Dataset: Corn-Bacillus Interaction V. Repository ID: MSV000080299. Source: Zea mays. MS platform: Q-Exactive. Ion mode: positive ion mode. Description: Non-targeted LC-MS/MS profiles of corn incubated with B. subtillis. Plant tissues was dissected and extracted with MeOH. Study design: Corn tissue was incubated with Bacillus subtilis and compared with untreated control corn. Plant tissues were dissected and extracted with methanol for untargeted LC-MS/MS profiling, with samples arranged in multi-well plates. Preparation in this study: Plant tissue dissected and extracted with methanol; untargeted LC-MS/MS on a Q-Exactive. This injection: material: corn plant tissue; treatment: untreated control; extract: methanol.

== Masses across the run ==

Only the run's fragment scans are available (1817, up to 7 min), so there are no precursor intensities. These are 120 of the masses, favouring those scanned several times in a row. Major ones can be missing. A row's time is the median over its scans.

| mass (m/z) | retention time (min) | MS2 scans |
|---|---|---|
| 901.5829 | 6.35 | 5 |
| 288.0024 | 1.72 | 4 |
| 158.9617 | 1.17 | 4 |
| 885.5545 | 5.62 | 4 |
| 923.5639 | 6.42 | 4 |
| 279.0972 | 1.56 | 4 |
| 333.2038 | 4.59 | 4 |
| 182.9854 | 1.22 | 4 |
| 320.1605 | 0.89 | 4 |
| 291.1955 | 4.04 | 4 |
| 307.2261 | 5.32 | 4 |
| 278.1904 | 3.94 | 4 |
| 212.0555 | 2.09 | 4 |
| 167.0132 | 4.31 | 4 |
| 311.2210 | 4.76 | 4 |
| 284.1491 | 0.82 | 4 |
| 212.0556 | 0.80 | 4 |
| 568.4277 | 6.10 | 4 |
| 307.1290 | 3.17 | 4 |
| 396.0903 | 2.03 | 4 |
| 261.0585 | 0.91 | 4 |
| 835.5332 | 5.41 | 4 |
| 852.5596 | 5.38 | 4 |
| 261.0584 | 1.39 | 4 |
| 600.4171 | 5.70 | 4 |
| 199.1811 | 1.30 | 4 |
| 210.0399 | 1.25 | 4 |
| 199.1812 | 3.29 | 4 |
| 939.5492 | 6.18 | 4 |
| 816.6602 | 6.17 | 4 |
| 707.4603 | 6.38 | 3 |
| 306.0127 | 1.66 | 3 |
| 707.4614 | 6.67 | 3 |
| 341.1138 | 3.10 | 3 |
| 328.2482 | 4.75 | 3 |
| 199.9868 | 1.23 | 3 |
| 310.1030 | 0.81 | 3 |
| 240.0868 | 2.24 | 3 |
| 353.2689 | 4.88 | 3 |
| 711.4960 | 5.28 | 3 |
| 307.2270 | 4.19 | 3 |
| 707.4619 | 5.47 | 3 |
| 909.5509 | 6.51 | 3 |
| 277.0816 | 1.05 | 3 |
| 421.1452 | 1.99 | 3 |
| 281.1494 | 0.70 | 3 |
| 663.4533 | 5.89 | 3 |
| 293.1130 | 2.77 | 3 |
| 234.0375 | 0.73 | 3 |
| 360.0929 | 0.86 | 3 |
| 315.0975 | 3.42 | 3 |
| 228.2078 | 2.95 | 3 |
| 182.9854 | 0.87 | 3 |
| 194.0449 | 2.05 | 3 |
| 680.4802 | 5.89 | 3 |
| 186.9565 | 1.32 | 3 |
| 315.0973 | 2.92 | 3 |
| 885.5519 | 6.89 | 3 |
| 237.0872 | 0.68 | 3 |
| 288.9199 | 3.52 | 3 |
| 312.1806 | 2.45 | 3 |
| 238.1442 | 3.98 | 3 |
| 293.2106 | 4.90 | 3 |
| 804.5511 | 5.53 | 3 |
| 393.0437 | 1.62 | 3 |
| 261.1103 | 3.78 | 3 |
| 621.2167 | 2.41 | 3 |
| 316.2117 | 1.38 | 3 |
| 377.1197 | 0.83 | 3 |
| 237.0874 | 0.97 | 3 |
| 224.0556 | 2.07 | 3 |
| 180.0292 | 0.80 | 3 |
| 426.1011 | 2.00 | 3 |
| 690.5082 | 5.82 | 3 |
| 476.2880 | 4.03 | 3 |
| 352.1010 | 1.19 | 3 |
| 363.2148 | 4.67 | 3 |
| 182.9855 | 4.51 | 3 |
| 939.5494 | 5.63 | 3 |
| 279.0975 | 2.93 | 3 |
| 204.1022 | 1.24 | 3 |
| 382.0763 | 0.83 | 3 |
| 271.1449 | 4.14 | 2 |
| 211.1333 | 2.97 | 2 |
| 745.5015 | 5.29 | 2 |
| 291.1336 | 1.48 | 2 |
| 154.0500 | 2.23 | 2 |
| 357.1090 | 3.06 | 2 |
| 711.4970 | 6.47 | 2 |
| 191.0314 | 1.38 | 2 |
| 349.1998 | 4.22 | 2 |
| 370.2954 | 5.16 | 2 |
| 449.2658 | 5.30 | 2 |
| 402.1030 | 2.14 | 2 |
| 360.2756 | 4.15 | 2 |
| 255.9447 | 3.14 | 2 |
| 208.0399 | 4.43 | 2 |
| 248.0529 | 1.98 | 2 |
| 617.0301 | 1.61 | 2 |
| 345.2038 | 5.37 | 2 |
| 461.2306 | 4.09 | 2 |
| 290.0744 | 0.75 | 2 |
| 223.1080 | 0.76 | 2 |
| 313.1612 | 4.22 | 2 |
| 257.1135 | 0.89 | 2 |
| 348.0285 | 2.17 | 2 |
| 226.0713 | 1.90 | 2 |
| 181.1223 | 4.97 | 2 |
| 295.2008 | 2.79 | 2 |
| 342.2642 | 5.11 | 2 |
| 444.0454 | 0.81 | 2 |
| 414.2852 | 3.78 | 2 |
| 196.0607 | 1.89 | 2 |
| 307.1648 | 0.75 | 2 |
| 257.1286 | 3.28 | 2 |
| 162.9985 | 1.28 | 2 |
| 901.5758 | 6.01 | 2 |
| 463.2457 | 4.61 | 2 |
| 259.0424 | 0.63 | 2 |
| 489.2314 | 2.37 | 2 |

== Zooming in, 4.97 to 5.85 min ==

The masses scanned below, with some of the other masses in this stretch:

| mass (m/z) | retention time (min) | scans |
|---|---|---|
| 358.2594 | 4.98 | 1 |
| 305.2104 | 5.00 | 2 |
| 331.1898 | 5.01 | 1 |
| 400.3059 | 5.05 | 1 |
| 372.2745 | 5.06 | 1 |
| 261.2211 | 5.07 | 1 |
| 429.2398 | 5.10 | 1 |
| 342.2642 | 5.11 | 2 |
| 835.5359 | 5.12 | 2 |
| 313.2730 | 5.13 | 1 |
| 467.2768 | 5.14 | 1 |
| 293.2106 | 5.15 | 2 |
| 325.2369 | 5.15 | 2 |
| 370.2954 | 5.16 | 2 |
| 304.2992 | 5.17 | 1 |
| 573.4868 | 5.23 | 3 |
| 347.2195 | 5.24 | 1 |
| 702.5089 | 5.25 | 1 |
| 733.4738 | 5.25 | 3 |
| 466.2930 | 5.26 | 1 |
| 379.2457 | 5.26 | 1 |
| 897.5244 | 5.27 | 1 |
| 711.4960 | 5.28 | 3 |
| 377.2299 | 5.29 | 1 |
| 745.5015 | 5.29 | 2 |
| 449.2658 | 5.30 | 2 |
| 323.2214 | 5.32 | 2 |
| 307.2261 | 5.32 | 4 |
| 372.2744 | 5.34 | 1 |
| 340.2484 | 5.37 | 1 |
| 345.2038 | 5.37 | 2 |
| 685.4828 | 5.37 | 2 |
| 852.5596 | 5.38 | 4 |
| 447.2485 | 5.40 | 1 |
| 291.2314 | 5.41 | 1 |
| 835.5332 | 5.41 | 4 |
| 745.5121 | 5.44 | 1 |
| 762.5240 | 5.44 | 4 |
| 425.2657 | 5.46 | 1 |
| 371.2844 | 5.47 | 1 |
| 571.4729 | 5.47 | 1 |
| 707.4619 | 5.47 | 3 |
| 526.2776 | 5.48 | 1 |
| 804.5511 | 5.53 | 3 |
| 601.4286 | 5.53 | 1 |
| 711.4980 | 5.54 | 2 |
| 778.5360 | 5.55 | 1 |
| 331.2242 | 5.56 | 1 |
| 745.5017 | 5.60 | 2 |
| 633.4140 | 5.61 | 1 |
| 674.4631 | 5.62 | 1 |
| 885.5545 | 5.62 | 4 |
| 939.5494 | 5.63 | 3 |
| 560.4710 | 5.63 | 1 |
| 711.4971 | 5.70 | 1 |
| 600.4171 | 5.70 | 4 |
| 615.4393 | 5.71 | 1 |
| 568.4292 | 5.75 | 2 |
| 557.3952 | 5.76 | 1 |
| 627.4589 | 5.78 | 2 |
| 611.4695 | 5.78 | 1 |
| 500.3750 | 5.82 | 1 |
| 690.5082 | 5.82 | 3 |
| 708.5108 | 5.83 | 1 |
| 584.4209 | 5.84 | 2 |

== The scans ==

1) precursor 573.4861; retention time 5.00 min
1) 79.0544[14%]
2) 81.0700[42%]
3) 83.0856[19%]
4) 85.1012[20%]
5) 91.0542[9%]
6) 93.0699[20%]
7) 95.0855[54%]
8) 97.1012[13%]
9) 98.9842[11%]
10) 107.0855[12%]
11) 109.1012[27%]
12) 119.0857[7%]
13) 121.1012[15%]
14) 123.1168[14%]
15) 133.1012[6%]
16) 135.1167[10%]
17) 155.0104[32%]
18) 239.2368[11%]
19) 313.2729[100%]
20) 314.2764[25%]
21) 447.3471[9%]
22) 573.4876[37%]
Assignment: Tentative composition C37H65O4+.
Peaks:
  79.0544 C6H7+
  81.0700 C6H9+
  83.0856 C6H11+
  85.1012 C6H13+
  91.0542 C7H7+
  93.0699 C7H9+
  95.0855 C7H11+
  97.1012 C7H13+
  107.0855 C8H11+
  109.1012 C8H13+
  119.0857 C9H11+
  121.1012 C9H13+
  123.1168 C9H15+
  133.1012 C10H13+
  135.1167 C10H15+
  239.2368 C16H31O+
  313.2729 C19H37O3+
  447.3471 C28H47O4+
  573.4876 C37H65O4+ (precursor)

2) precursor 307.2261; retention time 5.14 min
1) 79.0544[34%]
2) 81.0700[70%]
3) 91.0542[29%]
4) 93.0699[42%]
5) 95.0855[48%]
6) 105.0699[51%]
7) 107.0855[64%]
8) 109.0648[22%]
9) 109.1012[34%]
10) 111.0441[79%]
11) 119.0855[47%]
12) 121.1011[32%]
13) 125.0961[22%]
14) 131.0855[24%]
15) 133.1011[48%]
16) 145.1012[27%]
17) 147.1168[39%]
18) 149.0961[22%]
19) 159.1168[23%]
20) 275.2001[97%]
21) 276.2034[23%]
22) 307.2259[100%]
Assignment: The ion is C19H31O3+.
Peaks:
  79.0544 C6H7+
  81.0700 C6H9+
  91.0542 C7H7+
  93.0699 C7H9+
  95.0855 C7H11+
  105.0699 C8H9+
  107.0855 C8H11+
  109.0648 C7H9O+
  109.1012 C8H13+
  111.0441 C6H7O2+
  119.0855 C9H11+
  121.1011 C9H13+
  125.0961 C8H13O+
  131.0855 C10H11+
  133.1011 C10H13+
  145.1012 C11H13+
  147.1168 C11H15+
  149.0961 C10H13O+
  159.1168 C12H15+
  275.2001 C18H27O2+ loss of CH4O
  307.2259 C19H31O3+ (precursor)

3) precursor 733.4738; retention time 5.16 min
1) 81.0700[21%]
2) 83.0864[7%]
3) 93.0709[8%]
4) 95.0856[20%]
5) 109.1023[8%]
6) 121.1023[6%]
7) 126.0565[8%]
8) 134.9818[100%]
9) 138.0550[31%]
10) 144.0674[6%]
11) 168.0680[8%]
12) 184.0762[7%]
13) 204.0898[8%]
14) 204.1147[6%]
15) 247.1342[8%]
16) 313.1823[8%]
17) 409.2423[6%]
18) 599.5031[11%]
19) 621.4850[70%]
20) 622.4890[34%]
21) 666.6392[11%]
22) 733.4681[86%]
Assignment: By mass alone: 95.0856 C7H11+, 83.0864 C6H11+, 81.0700 C6H9+.

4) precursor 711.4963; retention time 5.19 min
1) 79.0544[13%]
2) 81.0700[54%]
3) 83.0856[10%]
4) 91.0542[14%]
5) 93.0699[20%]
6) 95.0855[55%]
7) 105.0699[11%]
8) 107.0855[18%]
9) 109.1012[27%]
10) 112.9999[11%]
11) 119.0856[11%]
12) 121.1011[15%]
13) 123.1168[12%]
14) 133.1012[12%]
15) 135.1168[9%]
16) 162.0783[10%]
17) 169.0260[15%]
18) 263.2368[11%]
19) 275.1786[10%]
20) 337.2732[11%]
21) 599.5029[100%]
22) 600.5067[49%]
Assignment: [M+H]+ of C40H71O8P; a weak lead is CCCCCC=CCC=CCCCCCCCC(=O)OCC(COP(=O)(O)OC)OC(=O)CCCCCCCC=CCC=CCCCCC or something close to it. Likely class: Glycerophospholipids.
Peaks:
  79.0544 C6H7+
  81.0700 C6H9+
  83.0856 C6H11+
  91.0542 C7H7+
  93.0699 C7H9+
  95.0855 C7H11+
  105.0699 C8H9+
  107.0855 C8H11+
  109.1012 C8H13+
  112.9999 CH6O4P+
  119.0856 C9H11+
  121.1011 C9H13+
  123.1168 C9H15+
  133.1012 C10H13+
  135.1168 C10H15+
  169.0260 C4H10O5P+
  263.2368 C18H31O+
  337.2732 C21H37O3+
  599.5029 C39H67O4+

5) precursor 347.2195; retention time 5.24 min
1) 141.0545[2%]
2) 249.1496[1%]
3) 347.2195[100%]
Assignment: Tentative composition C19H32NaO4+. A better scan would help confirm this.
Peaks:
  141.0545 C7H9O3+
  249.1496 C15H21O3+
  347.2195 C19H32NaO4+ (precursor)

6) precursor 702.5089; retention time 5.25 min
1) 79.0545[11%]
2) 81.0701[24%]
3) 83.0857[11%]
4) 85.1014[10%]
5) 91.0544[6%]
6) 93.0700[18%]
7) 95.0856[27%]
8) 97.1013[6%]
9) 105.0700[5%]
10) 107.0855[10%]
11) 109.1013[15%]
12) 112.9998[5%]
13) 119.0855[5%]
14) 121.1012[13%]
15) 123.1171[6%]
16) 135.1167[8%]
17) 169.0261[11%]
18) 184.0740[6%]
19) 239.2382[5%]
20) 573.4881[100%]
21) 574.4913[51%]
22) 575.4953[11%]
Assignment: Tentative composition C38H73NO8P+.
Peaks:
  79.0545 C6H7+
  81.0701 C6H9+
  83.0857 C6H11+
  85.1014 C6H13+
  91.0544 C7H7+
  93.0700 C7H9+
  95.0856 C7H11+
  97.1013 C7H13+
  105.0700 C8H9+
  107.0855 C8H11+
  109.1013 C8H13+
  112.9998 CH6O4P+
  119.0855 C9H11+
  121.1012 C9H13+
  123.1171 C9H15+
  135.1167 C10H15+
  169.0261 C4H10O5P+
  184.0740 C5H15NO4P+
  239.2382 C16H31O+
  573.4881 C37H65O4+
Candidates for C38H69O8P [M+NH4]+, with the chance of each:
  CCC=CCC=CCC=CCCCCCCCC(=O)OC(COC(=O)CCCCCCCCCCCCCCC)COP(=O)(O)OC (0.13)
  not listed (0.87)

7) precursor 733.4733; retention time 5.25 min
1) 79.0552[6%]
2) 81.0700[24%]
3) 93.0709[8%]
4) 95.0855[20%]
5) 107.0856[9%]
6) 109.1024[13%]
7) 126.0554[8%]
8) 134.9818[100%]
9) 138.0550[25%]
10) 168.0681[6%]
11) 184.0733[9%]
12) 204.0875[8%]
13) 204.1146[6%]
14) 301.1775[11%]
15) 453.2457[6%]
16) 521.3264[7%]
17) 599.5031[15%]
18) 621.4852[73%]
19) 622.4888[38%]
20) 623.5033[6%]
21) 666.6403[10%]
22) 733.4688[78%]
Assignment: By mass alone: 126.0554 C6H8NO2+, 107.0856 C8H11+, 95.0855 C7H11+, 81.0700 C6H9+, 79.0552 C6H7+.

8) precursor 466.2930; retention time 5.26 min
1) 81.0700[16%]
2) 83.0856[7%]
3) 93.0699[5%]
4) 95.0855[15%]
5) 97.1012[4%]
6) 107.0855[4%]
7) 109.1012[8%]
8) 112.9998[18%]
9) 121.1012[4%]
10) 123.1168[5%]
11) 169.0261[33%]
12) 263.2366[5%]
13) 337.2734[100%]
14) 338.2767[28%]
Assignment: [M+NH4]+ of C22H41O7P; a weak lead is CCCCCC=CCC=CCCCCCCCC(=O)OCC(O)COP(=O)(O)OC or something close to it. Likely class: Glycerophospholipids.
Peaks:
  81.0700 C6H9+
  83.0856 C6H11+
  93.0699 C7H9+
  95.0855 C7H11+
  97.1012 C7H13+
  107.0855 C8H11+
  109.1012 C8H13+
  112.9998 CH6O4P+
  121.1012 C9H13+
  123.1168 C9H15+
  169.0261 C4H10O5P+
  263.2366 C18H31O+
  337.2734 C21H37O3+

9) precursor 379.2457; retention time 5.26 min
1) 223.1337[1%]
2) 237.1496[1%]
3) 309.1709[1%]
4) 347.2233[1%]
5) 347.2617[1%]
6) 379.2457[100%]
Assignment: Ion C20H36NaO5+, likely [M+Na]+ of C20H36O5; structure open.

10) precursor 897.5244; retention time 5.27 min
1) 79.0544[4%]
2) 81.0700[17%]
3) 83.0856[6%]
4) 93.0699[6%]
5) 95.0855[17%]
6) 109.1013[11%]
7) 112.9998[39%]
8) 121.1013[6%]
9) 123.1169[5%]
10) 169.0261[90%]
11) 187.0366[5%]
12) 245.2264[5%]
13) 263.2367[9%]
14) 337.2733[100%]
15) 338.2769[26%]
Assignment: Appears at about the same time as scan 8, and the two masses fit one molecule, C22H41O7P, as [M+NH4]+ there and [2M+H]+ here. So this ion is probably C44H83O14P2+.
Peaks:
  79.0544 C6H7+
  81.0700 C6H9+
  83.0856 C6H11+
  93.0699 C7H9+
  95.0855 C7H11+
  109.1013 C8H13+
  112.9998 CH6O4P+
  121.1013 C9H13+
  123.1169 C9H15+
  169.0261 C4H10O5P+
  187.0366 C4H12O6P+
  245.2264 C18H29+
  263.2367 C18H31O+
  337.2733 C21H37O3+

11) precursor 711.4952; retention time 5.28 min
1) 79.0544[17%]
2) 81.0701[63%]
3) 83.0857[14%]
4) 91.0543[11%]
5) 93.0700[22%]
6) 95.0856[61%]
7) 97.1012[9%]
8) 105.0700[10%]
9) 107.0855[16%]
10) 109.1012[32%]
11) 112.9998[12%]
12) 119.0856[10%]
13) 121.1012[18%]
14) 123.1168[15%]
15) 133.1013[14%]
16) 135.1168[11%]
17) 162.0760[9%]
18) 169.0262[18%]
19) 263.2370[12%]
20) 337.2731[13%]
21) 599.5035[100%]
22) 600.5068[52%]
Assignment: [M+H]+ of C40H71O8P; a weak lead is CCCCCC=CCC=CCCCCCCCC(=O)OCC(COP(=O)(O)OC)OC(=O)CCCCCCCC=CCC=CCCCCC or something close to it. Likely class: Glycerophospholipids.
Peaks:
  79.0544 C6H7+
  81.0701 C6H9+
  83.0857 C6H11+
  91.0543 C7H7+
  93.0700 C7H9+
  95.0856 C7H11+
  97.1012 C7H13+
  105.0700 C8H9+
  107.0855 C8H11+
  109.1012 C8H13+
  112.9998 CH6O4P+
  119.0856 C9H11+
  121.1012 C9H13+
  123.1168 C9H15+
  133.1013 C10H13+
  135.1168 C10H15+
  169.0262 C4H10O5P+
  263.2370 C18H31O+
  337.2731 C21H37O3+
  599.5035 C39H67O4+

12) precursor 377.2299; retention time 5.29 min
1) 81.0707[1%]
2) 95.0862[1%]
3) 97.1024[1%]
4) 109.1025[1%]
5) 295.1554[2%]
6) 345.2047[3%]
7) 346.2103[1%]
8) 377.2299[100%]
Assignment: Ion C20H34NaO5+, likely [M+Na]+ of C20H34O5; structure open.
Peaks:
  81.0707 C6H9+
  95.0862 C7H11+
  345.2047 C19H30NaO4+ loss of CH4O
  377.2299 C20H34NaO5+ (precursor)
Candidates for C20H34O5 [M+Na]+, with the chance of each:
  CC=CCCCCCCCCCC1(OC)C=CC(CC(=O)OC)OO1 (0.12)
  not listed (0.88)

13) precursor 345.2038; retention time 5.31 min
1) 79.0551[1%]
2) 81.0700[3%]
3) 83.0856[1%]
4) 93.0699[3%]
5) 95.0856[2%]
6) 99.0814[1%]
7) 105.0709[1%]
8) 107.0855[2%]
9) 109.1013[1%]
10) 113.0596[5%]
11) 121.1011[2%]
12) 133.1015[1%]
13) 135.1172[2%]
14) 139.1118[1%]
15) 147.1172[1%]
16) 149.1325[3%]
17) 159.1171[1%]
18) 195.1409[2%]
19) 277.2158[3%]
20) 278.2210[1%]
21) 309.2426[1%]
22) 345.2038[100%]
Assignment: Tentative composition C19H30NaO4+.
Peaks:
  79.0551 C6H7+
  81.0700 C6H9+
  83.0856 C6H11+
  93.0699 C7H9+
  95.0856 C7H11+
  99.0814 C6H11O+
  105.0709 C8H9+
  107.0855 C8H11+
  109.1013 C8H13+
  113.0596 C6H9O2+
  121.1011 C9H13+
  133.1015 C10H13+
  135.1172 C10H15+
  139.1118 C9H15O+
  147.1172 C11H15+
  149.1325 C11H17+
  159.1171 C12H15+
  277.2158 C18H29O2+ loss of CHNaO2
  345.2038 C19H30NaO4+ (precursor)

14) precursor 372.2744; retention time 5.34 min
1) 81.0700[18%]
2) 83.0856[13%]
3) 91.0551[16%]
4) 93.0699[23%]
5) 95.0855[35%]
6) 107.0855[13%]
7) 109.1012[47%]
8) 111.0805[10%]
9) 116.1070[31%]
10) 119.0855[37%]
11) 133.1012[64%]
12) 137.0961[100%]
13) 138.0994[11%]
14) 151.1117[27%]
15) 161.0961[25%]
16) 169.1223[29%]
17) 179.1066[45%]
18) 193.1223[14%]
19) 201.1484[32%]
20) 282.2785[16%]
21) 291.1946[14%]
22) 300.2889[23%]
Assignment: Appears at about the same time as scan 12, and together they fit one molecule, C20H34O5, as [M+Na]+ there and [M+NH4]+ here. So this ion is probably C20H38NO5+.
Peaks:
  81.0700 C6H9+
  83.0856 C6H11+
  91.0551 C7H7+
  93.0699 C7H9+
  95.0855 C7H11+
  107.0855 C8H11+
  109.1012 C8H13+
  111.0805 C7H11O+
  119.0855 C9H11+
  133.1012 C10H13+
  137.0961 C9H13O+
  151.1117 C10H15O+
  161.0961 C11H13O+
  169.1223 C10H17O2+
  179.1066 C11H15O2+
  193.1223 C12H17O2+
  201.1484 C11H21O3+
  282.2785 C18H36NO+ loss of C2H2O4
  291.1946 C18H27O3+
  300.2889 C18H38NO2+ loss of C2O3

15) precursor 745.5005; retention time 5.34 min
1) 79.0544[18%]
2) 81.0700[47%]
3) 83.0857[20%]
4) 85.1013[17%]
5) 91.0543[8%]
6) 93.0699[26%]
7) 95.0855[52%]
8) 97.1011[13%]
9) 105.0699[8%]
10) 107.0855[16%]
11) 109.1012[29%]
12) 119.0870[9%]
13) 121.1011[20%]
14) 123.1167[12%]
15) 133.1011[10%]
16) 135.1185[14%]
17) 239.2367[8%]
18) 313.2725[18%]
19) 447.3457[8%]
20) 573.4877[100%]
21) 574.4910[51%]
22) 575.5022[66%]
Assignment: Ion C38H75NaO10P+, likely [M+Na]+ of C38H75O10P; structure open. Likely class: Glycerophospholipids. A better scan would help confirm this.
Peaks:
  79.0544 C6H7+
  81.0700 C6H9+
  83.0857 C6H11+
  85.1013 C6H13+
  91.0543 C7H7+
  93.0699 C7H9+
  95.0855 C7H11+
  97.1011 C7H13+
  105.0699 C8H9+
  107.0855 C8H11+
  109.1012 C8H13+
  121.1011 C9H13+
  123.1167 C9H15+
  133.1011 C10H13+
  239.2367 C16H31O+
  313.2725 C19H37O3+
  447.3457 C26H48NaO4+

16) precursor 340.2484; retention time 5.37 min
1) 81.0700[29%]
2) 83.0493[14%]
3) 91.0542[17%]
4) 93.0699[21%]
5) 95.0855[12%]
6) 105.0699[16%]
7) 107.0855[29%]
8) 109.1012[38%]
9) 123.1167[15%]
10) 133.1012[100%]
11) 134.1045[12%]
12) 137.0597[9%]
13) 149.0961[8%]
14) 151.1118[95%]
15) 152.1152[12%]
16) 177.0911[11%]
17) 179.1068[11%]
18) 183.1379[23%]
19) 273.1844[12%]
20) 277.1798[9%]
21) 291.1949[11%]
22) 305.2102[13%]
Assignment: Ion C19H34NO4+, likely [M+NH4]+ of C19H30O4; structure open.
Peaks:
  81.0700 C6H9+
  83.0493 C5H7O+
  91.0542 C7H7+
  93.0699 C7H9+
  95.0855 C7H11+
  105.0699 C8H9+
  107.0855 C8H11+
  109.1012 C8H13+
  123.1167 C9H15+
  133.1012 C10H13+
  137.0597 C8H9O2+
  149.0961 C10H13O+
  151.1118 C10H15O+
  177.0911 C11H13O2+
  179.1068 C11H15O2+
  183.1379 C11H19O2+
  273.1844 C18H25O2+
  277.1798 C17H25O3+
  291.1949 C18H27O3+
  305.2102 C19H29O3+ loss of H2O + NH3

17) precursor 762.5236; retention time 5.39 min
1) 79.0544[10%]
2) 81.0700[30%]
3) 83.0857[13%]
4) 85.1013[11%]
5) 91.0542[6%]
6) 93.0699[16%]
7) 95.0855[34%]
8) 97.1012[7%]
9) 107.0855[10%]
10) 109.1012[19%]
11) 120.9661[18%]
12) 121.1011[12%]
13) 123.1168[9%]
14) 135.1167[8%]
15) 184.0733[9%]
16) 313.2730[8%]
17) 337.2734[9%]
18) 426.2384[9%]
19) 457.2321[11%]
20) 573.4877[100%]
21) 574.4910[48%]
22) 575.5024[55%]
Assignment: By mass alone: 135.1167 C10H15+, 123.1168 C9H15+, 121.1011 C9H13+, 109.1012 C8H13+, 107.0855 C8H11+, 97.1012 C7H13+, 95.0855 C7H11+, 93.0699 C7H9+, 91.0542 C7H7+, 85.1013 C6H13+, 83.0857 C6H11+, 81.0700 C6H9+, 79.0544 C6H7+.

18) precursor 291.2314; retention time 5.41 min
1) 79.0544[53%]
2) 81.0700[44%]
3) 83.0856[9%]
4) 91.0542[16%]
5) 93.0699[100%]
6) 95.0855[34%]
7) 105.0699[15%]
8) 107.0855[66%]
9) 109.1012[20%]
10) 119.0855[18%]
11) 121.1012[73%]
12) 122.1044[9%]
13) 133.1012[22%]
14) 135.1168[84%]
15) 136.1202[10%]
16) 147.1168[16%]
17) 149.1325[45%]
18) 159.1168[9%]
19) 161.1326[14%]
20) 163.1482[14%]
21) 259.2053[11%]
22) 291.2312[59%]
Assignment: The ion is C19H31O2+. Likely class: Fatty Acyls.
Peaks:
  79.0544 C6H7+
  81.0700 C6H9+
  83.0856 C6H11+
  91.0542 C7H7+
  93.0699 C7H9+
  95.0855 C7H11+
  105.0699 C8H9+
  107.0855 C8H11+
  109.1012 C8H13+
  119.0855 C9H11+
  121.1012 C9H13+
  133.1012 C10H13+
  135.1168 C10H15+
  147.1168 C11H15+
  149.1325 C11H17+
  159.1168 C12H15+
  161.1326 C12H17+
  163.1482 C12H19+
  259.2053 C18H27O+ loss of CH4O
  291.2312 C19H31O2+ (precursor)

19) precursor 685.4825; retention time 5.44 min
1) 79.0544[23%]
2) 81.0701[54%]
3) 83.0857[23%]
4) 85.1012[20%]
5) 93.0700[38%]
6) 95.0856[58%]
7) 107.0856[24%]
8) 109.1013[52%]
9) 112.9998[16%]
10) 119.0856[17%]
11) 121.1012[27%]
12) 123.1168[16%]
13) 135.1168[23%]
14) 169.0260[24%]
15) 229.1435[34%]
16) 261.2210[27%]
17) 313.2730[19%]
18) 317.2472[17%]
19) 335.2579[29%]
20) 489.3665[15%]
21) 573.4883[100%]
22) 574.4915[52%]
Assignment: Ion C38H70O8P+, likely [M+H]+ of C38H69O8P; structure open. Likely class: Glycerophospholipids.
Peaks:
  79.0544 C6H7+
  81.0701 C6H9+
  83.0857 C6H11+
  85.1012 C6H13+
  93.0700 C7H9+
  95.0856 C7H11+
  107.0856 C8H11+
  109.1013 C8H13+
  112.9998 CH6O4P+
  119.0856 C9H11+
  121.1012 C9H13+
  123.1168 C9H15+
  135.1168 C10H15+
  169.0260 C4H10O5P+
  229.1435 C12H21O4+
  261.2210 C18H29O+
  313.2730 C19H37O3+
  317.2472 C21H33O2+
  335.2579 C21H35O3+
  573.4883 C37H65O4+

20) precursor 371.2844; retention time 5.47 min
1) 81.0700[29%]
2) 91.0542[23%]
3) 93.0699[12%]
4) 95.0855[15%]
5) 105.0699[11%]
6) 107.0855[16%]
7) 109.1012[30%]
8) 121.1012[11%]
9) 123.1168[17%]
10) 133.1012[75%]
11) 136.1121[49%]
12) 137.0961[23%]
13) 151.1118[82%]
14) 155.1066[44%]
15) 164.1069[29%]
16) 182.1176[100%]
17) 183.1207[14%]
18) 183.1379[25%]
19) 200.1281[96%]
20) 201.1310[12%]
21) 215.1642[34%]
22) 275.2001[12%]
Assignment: By mass alone: 136.1121 C9H14N+, 133.1012 C10H13+, 123.1168 C9H15+, 121.1012 C9H13+, 109.1012 C8H13+, 107.0855 C8H11+, 105.0699 C8H9+, 95.0855 C7H11+, 93.0699 C7H9+, 91.0542 C7H7+, 81.0700 C6H9+. Possible markers: 91.0542 (benzyl or tropylium).

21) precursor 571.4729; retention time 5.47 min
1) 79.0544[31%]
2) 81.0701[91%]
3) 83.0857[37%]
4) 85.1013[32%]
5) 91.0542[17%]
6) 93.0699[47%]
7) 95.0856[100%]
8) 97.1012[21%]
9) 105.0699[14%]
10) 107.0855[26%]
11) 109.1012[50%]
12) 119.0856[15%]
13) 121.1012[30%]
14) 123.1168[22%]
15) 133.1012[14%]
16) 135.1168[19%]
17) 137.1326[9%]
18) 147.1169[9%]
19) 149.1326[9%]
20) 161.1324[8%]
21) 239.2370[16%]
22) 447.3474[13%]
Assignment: Tentative composition C37H63O4+.
Peaks:
  79.0544 C6H7+
  81.0701 C6H9+
  83.0857 C6H11+
  85.1013 C6H13+
  91.0542 C7H7+
  93.0699 C7H9+
  95.0856 C7H11+
  97.1012 C7H13+
  105.0699 C8H9+
  107.0855 C8H11+
  109.1012 C8H13+
  119.0856 C9H11+
  121.1012 C9H13+
  123.1168 C9H15+
  133.1012 C10H13+
  135.1168 C10H15+
  137.1326 C10H17+
  147.1169 C11H15+
  149.1326 C11H17+
  161.1324 C12H17+
  239.2370 C16H31O+
  447.3474 C28H47O4+

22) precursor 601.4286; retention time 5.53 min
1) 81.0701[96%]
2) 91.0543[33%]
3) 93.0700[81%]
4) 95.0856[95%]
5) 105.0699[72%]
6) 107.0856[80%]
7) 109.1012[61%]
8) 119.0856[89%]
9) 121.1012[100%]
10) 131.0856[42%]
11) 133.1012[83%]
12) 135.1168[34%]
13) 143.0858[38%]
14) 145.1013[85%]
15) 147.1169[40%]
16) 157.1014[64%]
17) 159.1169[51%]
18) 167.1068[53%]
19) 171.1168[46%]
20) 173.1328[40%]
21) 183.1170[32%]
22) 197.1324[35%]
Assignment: The ion is C40H57O4+. Likely class: Prenol lipids. A better scan would help confirm this.
Peaks:
  81.0701 C6H9+
  91.0543 C7H7+
  93.0700 C7H9+
  95.0856 C7H11+
  105.0699 C8H9+
  107.0856 C8H11+
  109.1012 C8H13+
  119.0856 C9H11+
  121.1012 C9H13+
  131.0856 C10H11+
  133.1012 C10H13+
  135.1168 C10H15+
  143.0858 C11H11+
  145.1013 C11H13+
  147.1169 C11H15+
  157.1014 C12H13+
  159.1169 C12H15+
  167.1068 C10H15O2+
  171.1168 C13H15+
  173.1328 C13H17+
  183.1170 C14H15+
  197.1324 C15H17+

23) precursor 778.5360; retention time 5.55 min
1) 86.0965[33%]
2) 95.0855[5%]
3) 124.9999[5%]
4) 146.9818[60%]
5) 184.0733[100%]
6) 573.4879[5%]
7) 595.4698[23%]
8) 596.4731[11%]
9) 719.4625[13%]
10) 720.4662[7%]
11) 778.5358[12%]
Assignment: The ion is C42H78NNaO8P+. Likely class: Glycerophospholipids.
Peaks:
  86.0965 C5H12N+
  95.0855 C7H11+
  146.9818 C2H5NaO4P+
  719.4625 C39H69NaO8P+ loss of C3H9N
  778.5358 C42H78NNaO8P+ (precursor)

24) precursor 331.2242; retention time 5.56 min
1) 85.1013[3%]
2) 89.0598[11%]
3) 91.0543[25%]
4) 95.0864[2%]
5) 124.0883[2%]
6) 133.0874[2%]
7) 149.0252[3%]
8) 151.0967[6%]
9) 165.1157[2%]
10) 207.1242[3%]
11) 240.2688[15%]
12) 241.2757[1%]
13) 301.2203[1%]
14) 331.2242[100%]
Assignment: Tentatively the lipid FA 18:3;O methyl ester (C19H32O3, [M+Na]+). Another ion of the same compound would help confirm this.
Peaks:
  85.1013 C6H13+
  91.0543 C7H7+
  95.0864 C7H11+
  331.2242 C19H32NaO3+ (precursor)

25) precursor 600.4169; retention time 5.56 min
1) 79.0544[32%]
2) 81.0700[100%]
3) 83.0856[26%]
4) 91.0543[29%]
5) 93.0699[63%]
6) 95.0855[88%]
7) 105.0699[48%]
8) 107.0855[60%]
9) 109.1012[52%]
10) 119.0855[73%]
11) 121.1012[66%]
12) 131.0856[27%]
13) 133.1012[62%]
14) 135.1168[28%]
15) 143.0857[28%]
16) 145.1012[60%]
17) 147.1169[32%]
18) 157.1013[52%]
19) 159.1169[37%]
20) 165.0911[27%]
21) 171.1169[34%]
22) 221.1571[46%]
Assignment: Tentative composition C40H55O4+. What was isolated is the M+1 isotope of that ion.

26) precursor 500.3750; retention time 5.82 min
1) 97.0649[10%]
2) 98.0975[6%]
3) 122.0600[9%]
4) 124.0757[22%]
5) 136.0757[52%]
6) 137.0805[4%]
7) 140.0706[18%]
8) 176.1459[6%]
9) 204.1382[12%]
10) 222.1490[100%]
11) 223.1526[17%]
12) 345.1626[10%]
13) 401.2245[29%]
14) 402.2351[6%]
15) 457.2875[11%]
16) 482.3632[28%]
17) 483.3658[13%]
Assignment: The ion is C31H50NO4+.
Peaks:
  97.0649 C6H9O+
  122.0600 C7H8NO+
  124.0757 C7H10NO+
  136.0757 C8H10NO+
  140.0706 C7H10NO2+
  204.1382 C13H18NO+
  222.1490 C13H20NO2+
  482.3632 C31H48NO3+ loss of H2O

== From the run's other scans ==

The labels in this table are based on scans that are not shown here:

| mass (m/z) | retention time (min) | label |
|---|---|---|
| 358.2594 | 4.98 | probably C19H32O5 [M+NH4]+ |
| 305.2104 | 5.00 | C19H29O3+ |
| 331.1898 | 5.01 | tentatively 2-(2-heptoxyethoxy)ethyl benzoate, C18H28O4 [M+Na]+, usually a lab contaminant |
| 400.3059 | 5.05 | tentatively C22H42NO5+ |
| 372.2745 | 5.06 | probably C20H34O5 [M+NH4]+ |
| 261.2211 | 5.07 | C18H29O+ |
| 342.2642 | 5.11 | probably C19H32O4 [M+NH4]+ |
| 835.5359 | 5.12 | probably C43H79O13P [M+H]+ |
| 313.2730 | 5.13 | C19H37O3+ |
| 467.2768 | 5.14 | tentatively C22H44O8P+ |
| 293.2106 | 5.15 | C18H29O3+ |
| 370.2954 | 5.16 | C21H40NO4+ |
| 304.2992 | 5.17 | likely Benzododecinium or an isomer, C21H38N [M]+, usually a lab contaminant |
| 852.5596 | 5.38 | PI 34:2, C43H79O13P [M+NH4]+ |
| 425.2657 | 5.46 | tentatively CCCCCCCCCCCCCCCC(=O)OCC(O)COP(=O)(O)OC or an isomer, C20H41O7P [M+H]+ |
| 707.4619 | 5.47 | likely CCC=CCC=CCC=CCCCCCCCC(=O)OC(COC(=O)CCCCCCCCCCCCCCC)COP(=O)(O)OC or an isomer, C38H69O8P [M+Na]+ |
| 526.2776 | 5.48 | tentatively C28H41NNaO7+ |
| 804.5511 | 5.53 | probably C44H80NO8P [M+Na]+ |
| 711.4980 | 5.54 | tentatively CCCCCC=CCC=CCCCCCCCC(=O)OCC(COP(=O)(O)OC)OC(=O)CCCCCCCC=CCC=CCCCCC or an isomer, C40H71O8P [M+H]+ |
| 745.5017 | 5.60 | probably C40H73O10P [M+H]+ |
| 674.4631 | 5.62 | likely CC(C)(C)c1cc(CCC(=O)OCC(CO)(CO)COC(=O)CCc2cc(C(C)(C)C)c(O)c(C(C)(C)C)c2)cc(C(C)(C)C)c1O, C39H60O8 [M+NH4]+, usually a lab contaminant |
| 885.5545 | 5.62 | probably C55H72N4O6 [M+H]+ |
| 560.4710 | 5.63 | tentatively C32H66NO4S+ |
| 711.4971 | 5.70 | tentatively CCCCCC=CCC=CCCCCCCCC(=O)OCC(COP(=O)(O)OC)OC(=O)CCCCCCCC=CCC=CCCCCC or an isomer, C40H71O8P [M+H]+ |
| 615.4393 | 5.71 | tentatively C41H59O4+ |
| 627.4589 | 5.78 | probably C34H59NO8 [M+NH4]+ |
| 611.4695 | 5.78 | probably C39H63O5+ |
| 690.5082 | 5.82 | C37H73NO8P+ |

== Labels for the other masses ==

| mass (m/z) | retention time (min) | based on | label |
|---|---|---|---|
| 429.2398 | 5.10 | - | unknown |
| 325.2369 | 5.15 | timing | probably [M+H]+ of the molecule that gives 342.2642 (C19H32O4) |
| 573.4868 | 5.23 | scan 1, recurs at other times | tentatively C37H65O4+ (perhaps background, or a peak's tail) |
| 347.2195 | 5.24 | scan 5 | tentatively C19H32NaO4+ |
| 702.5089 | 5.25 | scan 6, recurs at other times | tentatively C38H73NO8P+ (perhaps background, or a peak's tail) |
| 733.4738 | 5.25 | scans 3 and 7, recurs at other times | unknown (perhaps background, or a peak's tail) |
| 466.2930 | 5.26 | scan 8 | tentatively CCCCCC=CCC=CCCCCCCCC(=O)OCC(O)COP(=O)(O)OC or an isomer, C22H41O7P [M+NH4]+ |
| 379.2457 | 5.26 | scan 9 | probably C20H36O5 [M+Na]+ |
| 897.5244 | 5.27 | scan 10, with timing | probably [2M+H]+ of the molecule that gives 466.2930 (tentatively CCCCCC=CCC=CCCCCCCCC(=O)OCC(O)COP(=O)(O)OC or an isomer) |
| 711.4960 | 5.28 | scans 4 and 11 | tentatively CCCCCC=CCC=CCCCCCCCC(=O)OCC(COP(=O)(O)OC)OC(=O)CCCCCCCC=CCC=CCCCCC or an isomer, C40H71O8P [M+H]+ |
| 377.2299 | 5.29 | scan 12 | probably C20H34O5 [M+Na]+ |
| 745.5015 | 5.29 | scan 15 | probably C38H75O10P [M+Na]+ |
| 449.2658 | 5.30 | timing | probably [M+H]+ of the molecule that gives 466.2930 (tentatively CCCCCC=CCC=CCCCCCCCC(=O)OCC(O)COP(=O)(O)OC or an isomer) |
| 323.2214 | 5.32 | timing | probably [M+H]+ of the molecule that gives 340.2484 (C19H30O4) |
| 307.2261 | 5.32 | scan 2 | C19H31O3+ |
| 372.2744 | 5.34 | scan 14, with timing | probably [M+NH4]+ of the molecule that gives 377.2299 (C20H34O5) |
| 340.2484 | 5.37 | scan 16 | probably C19H30O4 [M+NH4]+ |
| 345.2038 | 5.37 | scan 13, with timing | probably [M+Na]+ of the molecule that gives 340.2484 (C19H30O4) |
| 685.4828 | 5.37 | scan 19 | probably C38H69O8P [M+H]+ |
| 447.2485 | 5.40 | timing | probably [M+Na]+ of the molecule that gives 425.2657 (tentatively CCCCCCCCCCCCCCCC(=O)OCC(O)COP(=O)(O)OC or an isomer) |
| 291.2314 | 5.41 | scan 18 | C19H31O2+ |
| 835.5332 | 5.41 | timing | probably [M+H]+ of the molecule that gives 852.5596 (PI 34:2) |
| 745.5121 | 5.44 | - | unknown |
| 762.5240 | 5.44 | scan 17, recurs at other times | unknown (perhaps background, or a peak's tail) |
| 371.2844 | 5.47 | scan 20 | unknown |
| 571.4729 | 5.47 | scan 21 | tentatively C37H63O4+ |
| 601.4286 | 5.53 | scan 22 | probably C40H57O4+ |
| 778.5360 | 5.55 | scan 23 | C42H78NNaO8P+ |
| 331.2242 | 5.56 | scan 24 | tentatively FA 18:3;O methyl ester, C19H32O3 [M+Na]+ |
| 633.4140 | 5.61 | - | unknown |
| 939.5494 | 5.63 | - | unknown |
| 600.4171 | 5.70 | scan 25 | perhaps an isotope peak of C40H55O4+ |
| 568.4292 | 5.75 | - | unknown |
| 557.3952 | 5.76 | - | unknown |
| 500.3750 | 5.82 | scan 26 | C31H50NO4+ |
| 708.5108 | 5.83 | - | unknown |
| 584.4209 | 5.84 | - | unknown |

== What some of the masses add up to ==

- At 5.11 min, 2 masses probably come from one molecule, C19H32O4: 342.2642 [M+NH4]+ and 325.2369 [M+H]+.
- At 5.26 min, 3 masses probably come from one molecule, tentatively CCCCCC=CCC=CCCCCCCCC(=O)OCC(O)COP(=O)(O)OC or an isomer (C22H41O7P): 466.2930 [M+NH4]+, 449.2658 [M+H]+ and 897.5244 [2M+H]+.
- At 5.29 min, 2 masses probably come from one molecule, C20H34O5: 377.2299 [M+Na]+ and 372.2744 [M+NH4]+.
- At 5.37 min, 3 masses probably come from one molecule, C19H30O4: 340.2484 [M+NH4]+, 323.2214 [M+H]+ and 345.2038 [M+Na]+.
- At 5.38 min, 2 masses probably come from one molecule, PI 34:2 (C43H79O13P): 852.5596 [M+NH4]+ and 835.5332 [M+H]+.
- At 5.46 min, 2 masses probably come from one molecule, tentatively CCCCCCCCCCCCCCCC(=O)OCC(O)COP(=O)(O)OC or an isomer (C20H41O7P): 425.2657 [M+H]+ and 447.2485 [M+Na]+.